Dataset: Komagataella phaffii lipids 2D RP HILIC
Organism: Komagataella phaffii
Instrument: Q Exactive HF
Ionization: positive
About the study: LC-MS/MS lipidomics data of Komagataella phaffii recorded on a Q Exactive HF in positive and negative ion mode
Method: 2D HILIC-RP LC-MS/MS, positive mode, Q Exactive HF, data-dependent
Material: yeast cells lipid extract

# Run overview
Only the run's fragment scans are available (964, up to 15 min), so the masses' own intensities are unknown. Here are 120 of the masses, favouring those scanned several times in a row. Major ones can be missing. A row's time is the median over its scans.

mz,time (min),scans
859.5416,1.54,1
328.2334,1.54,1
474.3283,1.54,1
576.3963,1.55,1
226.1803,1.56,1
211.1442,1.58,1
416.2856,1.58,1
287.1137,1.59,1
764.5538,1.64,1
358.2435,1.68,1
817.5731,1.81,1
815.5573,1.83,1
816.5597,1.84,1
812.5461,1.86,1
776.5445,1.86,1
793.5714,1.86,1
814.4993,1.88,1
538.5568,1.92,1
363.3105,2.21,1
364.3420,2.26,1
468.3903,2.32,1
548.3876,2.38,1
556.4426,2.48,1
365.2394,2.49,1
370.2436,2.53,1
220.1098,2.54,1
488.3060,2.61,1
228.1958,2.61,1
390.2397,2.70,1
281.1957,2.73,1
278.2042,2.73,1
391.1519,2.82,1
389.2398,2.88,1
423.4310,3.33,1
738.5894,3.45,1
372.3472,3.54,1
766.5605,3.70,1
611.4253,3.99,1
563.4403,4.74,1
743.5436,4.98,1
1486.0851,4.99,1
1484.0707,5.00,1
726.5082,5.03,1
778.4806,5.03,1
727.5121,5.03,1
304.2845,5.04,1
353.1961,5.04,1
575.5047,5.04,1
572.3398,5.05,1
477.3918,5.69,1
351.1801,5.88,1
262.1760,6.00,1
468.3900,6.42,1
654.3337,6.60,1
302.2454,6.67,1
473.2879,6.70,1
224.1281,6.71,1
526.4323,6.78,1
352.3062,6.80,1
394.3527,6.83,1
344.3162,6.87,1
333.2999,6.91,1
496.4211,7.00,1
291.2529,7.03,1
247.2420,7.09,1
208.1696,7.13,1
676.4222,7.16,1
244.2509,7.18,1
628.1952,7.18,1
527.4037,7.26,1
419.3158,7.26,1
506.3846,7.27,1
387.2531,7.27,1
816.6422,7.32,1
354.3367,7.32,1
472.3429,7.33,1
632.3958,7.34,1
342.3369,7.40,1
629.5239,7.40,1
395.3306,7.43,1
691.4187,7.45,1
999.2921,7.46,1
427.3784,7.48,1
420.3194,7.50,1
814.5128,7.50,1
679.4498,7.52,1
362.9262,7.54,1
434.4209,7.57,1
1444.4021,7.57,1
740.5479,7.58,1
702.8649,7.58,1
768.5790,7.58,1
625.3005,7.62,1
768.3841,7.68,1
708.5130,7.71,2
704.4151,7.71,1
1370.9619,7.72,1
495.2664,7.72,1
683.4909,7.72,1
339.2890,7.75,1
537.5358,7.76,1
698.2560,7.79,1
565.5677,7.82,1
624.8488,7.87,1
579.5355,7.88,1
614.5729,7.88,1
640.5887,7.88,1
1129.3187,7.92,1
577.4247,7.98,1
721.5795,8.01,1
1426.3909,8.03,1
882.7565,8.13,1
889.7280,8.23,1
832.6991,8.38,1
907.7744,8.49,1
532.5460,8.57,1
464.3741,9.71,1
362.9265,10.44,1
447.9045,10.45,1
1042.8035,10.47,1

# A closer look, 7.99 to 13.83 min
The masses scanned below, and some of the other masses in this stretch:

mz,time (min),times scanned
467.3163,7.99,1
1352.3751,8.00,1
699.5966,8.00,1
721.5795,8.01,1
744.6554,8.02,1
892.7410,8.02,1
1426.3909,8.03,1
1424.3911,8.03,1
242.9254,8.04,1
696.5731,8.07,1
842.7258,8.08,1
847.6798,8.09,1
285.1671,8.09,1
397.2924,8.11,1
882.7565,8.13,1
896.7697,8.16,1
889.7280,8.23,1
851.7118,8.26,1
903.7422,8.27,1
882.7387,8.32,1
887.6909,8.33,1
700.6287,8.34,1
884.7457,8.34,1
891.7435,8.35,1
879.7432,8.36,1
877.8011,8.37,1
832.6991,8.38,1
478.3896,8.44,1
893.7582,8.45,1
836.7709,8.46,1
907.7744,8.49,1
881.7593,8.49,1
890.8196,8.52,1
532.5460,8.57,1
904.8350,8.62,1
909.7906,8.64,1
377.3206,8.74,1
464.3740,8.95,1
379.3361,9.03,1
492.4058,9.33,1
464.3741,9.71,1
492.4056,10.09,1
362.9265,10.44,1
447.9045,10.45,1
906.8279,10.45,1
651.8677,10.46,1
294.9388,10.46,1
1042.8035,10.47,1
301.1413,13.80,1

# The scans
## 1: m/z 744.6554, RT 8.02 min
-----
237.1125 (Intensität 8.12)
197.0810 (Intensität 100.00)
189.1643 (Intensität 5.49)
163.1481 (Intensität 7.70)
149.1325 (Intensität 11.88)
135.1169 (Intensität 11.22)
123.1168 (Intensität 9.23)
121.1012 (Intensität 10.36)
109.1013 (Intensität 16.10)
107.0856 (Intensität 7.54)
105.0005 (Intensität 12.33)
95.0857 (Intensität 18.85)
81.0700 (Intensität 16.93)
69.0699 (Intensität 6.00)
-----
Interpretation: Small ions: 163.1481 C12H19+, 149.1325 C11H17+, 135.1169 C10H15+, 123.1168 C9H15+, 121.1012 C9H13+, 109.1013 C8H13+, 107.0856 C8H11+, 95.0857 C7H11+, 81.0700 C6H9+, 69.0699 C5H9+. Candidate ion formulas, none certain: C44H90NO5S+, score 0.10. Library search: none.

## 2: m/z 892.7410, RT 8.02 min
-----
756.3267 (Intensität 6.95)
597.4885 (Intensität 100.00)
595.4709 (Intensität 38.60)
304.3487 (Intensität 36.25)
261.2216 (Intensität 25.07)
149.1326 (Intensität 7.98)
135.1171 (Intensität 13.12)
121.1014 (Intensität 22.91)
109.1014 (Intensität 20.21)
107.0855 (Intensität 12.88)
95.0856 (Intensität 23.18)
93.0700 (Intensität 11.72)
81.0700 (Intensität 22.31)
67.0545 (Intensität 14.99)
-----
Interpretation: [M+NH4]+ of TG 54:8, C57H94O6 (rule-based lipid annotation).
Assigned peaks: 597.4885 C39H65O4+; 595.4709 C39H63O4+; 261.2216 C18H29O+; 149.1326 C11H17+; 135.1171 C10H15+; 121.1014 C9H13+; 109.1014 C8H13+; 107.0855 C8H11+; 95.0856 C7H11+; 93.0700 C7H9+; 81.0700 C6H9+; 67.0545 C5H7+

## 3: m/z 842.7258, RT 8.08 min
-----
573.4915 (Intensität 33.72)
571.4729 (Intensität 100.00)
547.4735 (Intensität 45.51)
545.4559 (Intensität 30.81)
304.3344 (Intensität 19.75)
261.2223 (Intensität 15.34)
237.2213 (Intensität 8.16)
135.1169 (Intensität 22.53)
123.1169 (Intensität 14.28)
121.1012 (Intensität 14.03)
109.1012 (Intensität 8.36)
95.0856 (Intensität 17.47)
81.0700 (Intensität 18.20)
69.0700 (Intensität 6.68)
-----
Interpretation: triacylglycerol; TG 50:5; C53H92O6; [M+NH4]+.
Assigned peaks: 571.4729 C37H63O4+; 547.4735 C35H63O4+; 545.4559 C35H61O4+; 261.2223 C18H29O+; 237.2213 C16H29O+; 135.1169 C10H15+; 123.1169 C9H15+; 121.1012 C9H13+; 109.1012 C8H13+; 95.0856 C7H11+; 81.0700 C6H9+; 69.0700 C5H9+

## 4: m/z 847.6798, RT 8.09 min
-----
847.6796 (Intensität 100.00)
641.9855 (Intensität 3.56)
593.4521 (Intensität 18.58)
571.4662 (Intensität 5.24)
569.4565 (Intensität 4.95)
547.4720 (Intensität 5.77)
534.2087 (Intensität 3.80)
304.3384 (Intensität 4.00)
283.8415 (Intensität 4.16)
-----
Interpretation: Elutes with scan 3, and together they fit one molecule, C53H92O6, as [M+NH4]+ there and [M+Na]+ here. That would make the ion C53H92NaO6+.
Assigned peaks: 847.6796 precursor; 593.4521 C37H62NaO4+

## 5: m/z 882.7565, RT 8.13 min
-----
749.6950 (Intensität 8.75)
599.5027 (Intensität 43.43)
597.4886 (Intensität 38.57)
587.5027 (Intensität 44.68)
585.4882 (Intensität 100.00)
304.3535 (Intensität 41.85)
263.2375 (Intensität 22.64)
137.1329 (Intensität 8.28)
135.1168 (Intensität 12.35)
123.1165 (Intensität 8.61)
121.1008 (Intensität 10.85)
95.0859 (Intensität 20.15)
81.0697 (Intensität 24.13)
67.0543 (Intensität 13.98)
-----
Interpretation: triacylglycerol; TG 53:6; C56H96O6; [M+NH4]+. Sum composition; the individual chains are not resolved.
Assigned peaks: 749.6950 C55H89+; 599.5027 C39H67O4+; 597.4886 C39H65O4+; 587.5027 C38H67O4+; 585.4882 C38H65O4+; 263.2375 C18H31O+; 137.1329 C10H17+; 135.1168 C10H15+; 123.1165 C9H15+; 121.1008 C9H13+; 95.0859 C7H11+; 81.0697 C6H9+; 67.0543 C5H7+

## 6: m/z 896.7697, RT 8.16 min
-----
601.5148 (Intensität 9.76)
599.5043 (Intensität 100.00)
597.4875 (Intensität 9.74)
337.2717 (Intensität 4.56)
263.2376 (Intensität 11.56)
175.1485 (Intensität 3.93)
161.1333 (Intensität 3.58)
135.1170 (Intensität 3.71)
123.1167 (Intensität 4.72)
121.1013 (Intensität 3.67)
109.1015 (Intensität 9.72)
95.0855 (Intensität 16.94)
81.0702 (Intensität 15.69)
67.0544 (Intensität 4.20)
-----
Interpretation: Level 3: TG 54:6 | C57H98O6 | [M+NH4]+.
Assigned peaks: 599.5043 C39H67O4+; 597.4875 C39H65O4+; 263.2376 C18H31O+; 123.1167 C9H15+; 109.1015 C8H13+; 95.0855 C7H11+; 81.0702 C6H9+; 67.0544 C5H7+

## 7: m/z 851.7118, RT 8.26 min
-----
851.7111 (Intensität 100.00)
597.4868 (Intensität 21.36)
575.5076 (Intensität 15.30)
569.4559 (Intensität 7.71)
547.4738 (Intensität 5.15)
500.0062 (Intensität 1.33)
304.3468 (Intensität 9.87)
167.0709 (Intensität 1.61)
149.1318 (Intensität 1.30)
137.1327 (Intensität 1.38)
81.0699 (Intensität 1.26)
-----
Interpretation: Likely formula C53H96O6 ([M+Na]+, ion C53H96NaO6+). (p = 0.94). Likely class: Glycerolipids.
Assigned peaks: 851.7111 precursor; 547.4738 C35H63O4+; 167.0709 C9H11O3+; 149.1318 C11H17+; 137.1327 C10H17+; 81.0699 C6H9+

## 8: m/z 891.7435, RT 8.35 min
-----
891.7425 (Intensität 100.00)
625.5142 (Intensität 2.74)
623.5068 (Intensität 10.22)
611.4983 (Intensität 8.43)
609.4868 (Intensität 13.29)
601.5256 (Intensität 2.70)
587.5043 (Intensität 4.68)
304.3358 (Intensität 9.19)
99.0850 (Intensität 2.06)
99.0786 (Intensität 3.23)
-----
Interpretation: Best ion formula, uncertain: C56H100NaO6+.
Assigned peaks: 891.7425 precursor; 623.5068 C41H67O4+; 611.4983 C38H68NaO4+

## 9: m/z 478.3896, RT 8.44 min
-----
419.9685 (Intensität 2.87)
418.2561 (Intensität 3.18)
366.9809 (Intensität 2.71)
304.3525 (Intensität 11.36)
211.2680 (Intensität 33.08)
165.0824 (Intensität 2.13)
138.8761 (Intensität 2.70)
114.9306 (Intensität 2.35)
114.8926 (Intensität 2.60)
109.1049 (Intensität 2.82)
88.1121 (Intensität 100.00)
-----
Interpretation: Best ion formula, uncertain: C29H52NO4+. (p = 0.84). Likely class: Steroids and steroid derivatives.
Assigned peaks: 88.1121 C5H14N+

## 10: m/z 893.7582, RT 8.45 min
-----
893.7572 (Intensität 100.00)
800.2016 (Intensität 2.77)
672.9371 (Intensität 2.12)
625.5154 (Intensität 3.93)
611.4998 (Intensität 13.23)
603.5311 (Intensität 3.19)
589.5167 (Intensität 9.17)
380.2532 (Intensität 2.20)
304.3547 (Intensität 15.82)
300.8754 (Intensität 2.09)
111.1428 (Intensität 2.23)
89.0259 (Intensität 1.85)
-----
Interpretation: Best ion formula, uncertain: C56H102NaO6+. (p = 0.54).
Assigned peaks: 893.7572 precursor; 625.5154 C39H70NaO4+; 611.4998 C38H68NaO4+; 603.5311 C37H72NaO4+

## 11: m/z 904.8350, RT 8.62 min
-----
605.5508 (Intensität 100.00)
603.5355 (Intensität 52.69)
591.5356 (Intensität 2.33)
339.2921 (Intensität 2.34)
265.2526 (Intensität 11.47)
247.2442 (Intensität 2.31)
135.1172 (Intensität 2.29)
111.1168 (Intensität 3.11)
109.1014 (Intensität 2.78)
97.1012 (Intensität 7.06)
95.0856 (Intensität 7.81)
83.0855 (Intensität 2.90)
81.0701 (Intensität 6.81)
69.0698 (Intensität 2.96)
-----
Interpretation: Lipid: TG 54:2 (C57H106O6, [M+NH4]+). Only the total of carbons and double bonds is known.
Assigned peaks: 605.5508 C39H73O4+; 603.5355 C39H71O4+; 265.2526 C18H33O+; 97.1012 C7H13+; 95.0856 C7H11+; 81.0701 C6H9+

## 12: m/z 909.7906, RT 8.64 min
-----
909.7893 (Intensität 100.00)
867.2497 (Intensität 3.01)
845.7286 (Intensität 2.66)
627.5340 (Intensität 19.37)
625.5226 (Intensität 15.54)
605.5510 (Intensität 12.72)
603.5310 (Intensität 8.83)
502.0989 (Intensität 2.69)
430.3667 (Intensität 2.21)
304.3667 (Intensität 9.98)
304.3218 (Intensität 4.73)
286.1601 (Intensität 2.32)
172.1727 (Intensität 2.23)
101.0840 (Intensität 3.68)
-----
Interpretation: Comes out with scan 11, and together they fit one molecule, C57H106O6, as [M+NH4]+ there and [M+Na]+ here. From this scan alone: Best ion formula, uncertain: C59H105O6+. A better scan would help confirm this. (p = 0.72).
Assigned peaks: 909.7893 precursor; 627.5340 C41H71O4+; 625.5226 C41H69O4+; 605.5510 C39H73O4+

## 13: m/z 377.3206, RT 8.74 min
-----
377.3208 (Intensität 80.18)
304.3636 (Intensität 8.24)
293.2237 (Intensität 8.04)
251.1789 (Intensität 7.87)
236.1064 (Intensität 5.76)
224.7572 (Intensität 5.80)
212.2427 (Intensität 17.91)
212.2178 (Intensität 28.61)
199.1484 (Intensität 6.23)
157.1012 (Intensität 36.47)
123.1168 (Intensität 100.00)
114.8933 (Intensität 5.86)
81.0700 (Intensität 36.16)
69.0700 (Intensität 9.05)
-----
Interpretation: Best ion formula, uncertain: C28H41+. A better scan would help confirm this. (p = 0.77).
Assigned peaks: 377.3208 precursor; 251.1789 C19H23+; 199.1484 C15H19+; 157.1012 C12H13+; 123.1168 C9H15+; 81.0700 C6H9+; 69.0700 C5H9+

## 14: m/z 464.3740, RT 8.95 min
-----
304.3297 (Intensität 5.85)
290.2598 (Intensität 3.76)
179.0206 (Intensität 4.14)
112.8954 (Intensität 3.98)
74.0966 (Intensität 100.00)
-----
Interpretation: Best ion formula, uncertain: C28H50NO4+. (p = 0.83). Likely class: Steroids and steroid derivatives.
Assigned peaks: 74.0966 C4H12N+

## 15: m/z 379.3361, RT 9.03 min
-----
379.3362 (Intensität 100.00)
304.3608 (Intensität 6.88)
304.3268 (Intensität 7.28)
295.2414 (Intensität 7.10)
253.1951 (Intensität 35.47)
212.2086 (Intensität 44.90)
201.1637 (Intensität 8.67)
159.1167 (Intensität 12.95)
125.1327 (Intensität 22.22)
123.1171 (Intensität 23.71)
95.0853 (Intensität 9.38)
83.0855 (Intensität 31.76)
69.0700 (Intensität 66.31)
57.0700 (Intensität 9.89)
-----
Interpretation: Tentatively Ergosterol, CC(C)C(C)C=CC(C)C1CCC2C3=CC=C4CC(O)CCC4(C)C3CCC21C (C28H44O, [M+H-H2O]+). (p = 0.70).
Structure candidates for C28H44O [M+H-H2O]+, most likely first: Ergosterol, CC(C)C(C)C=CC(C)C1CCC2C3=CC=C4CC(O)CCC4(C)C3CCC21C: 70%; other: 30%
Assigned peaks: 379.3362 precursor; 295.2414 C22H31+; 253.1951 C19H25+; 201.1637 C15H21+; 159.1167 C12H15+; 125.1327 C9H17+; 123.1171 C9H15+; 95.0853 C7H11+; 83.0855 C6H11+; 69.0700 C5H9+; 57.0700 C4H9+

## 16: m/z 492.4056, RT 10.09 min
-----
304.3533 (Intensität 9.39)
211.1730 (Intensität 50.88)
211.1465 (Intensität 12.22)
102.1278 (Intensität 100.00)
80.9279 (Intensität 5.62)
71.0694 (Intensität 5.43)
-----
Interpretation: Best ion formula, uncertain: C30H54NO4+. (p = 0.51).
Assigned peaks: 102.1278 C6H16N+

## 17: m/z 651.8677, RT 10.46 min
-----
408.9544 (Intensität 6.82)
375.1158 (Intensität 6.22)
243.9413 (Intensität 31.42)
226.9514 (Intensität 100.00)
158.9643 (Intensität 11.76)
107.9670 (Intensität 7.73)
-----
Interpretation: Likely inorganic or metal-containing ion. (p = 0.80)

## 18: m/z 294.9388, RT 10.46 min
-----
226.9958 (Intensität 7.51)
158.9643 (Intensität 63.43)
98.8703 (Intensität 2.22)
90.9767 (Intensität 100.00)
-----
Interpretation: Likely salt cluster ion. (p = 0.65)

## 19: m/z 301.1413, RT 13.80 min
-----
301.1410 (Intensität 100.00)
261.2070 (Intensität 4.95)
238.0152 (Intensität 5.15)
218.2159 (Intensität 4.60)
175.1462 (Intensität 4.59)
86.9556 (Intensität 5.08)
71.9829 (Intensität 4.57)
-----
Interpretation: Best ion formula, uncertain: C16H22NaO4+.

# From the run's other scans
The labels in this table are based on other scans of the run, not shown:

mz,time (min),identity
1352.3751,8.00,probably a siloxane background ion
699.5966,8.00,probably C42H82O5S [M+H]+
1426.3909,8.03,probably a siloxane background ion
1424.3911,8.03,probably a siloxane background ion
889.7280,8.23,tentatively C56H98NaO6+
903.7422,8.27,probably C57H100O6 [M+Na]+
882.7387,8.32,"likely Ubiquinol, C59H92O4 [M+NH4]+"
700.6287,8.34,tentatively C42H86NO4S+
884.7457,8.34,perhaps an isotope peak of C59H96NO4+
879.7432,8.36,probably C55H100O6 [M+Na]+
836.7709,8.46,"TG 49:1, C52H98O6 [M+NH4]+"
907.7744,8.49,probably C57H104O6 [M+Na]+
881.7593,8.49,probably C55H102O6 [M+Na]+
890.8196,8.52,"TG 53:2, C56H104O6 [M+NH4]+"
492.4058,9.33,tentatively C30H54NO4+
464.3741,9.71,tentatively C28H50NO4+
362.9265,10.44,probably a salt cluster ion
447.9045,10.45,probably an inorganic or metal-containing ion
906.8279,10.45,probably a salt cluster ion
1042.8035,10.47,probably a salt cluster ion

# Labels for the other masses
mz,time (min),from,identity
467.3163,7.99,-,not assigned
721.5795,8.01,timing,probably [M+Na]+ of the molecule that gives 699.5966 (C42H82O5S)
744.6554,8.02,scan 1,not assigned
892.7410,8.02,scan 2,"TG 54:8, C57H94O6 [M+NH4]+"
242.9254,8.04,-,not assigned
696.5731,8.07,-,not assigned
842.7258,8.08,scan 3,"TG 50:5, C53H92O6 [M+NH4]+"
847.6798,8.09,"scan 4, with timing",probably [M+Na]+ of the molecule that gives 842.7258 (TG 50:5)
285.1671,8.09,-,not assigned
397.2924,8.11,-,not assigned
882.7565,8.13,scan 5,"TG 53:6, C56H96O6 [M+NH4]+"
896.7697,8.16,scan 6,"TG 54:6, C57H98O6 [M+NH4]+"
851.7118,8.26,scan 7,probably C53H96O6 [M+Na]+
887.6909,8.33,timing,probably [M+Na]+ of the molecule that gives 882.7387 (likely Ubiquinol)
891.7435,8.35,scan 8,tentatively C56H100NaO6+
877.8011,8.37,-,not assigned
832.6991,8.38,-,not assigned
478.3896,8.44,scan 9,tentatively C29H52NO4+
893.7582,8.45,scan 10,tentatively C56H102NaO6+
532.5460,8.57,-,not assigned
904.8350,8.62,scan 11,"TG 54:2, C57H106O6 [M+NH4]+"
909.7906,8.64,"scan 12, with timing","tentatively C59H105O6+, though it may just be [M+Na]+ of the molecule that gives 904.8350 (TG 54:2)"
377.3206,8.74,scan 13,tentatively C28H41+
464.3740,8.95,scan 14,tentatively C28H50NO4+
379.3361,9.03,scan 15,"tentatively Ergosterol, C28H44O [M+H-H2O]+"
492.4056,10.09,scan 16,tentatively C30H54NO4+
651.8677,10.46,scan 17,probably an inorganic or metal-containing ion
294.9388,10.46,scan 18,probably a salt cluster ion
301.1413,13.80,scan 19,tentatively C16H22NaO4+

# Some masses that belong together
- At 8.00 min, 2 masses probably come from one molecule, C42H82O5S: 699.5966 [M+H]+ and 721.5795 [M+Na]+.
- At 8.08 min, 2 masses probably come from one molecule, TG 50:5 (C53H92O6): 842.7258 [M+NH4]+ and 847.6798 [M+Na]+.
- At 8.32 min, 2 masses probably come from one molecule, likely Ubiquinol (C59H92O4): 882.7387 [M+NH4]+ and 887.6909 [M+Na]+.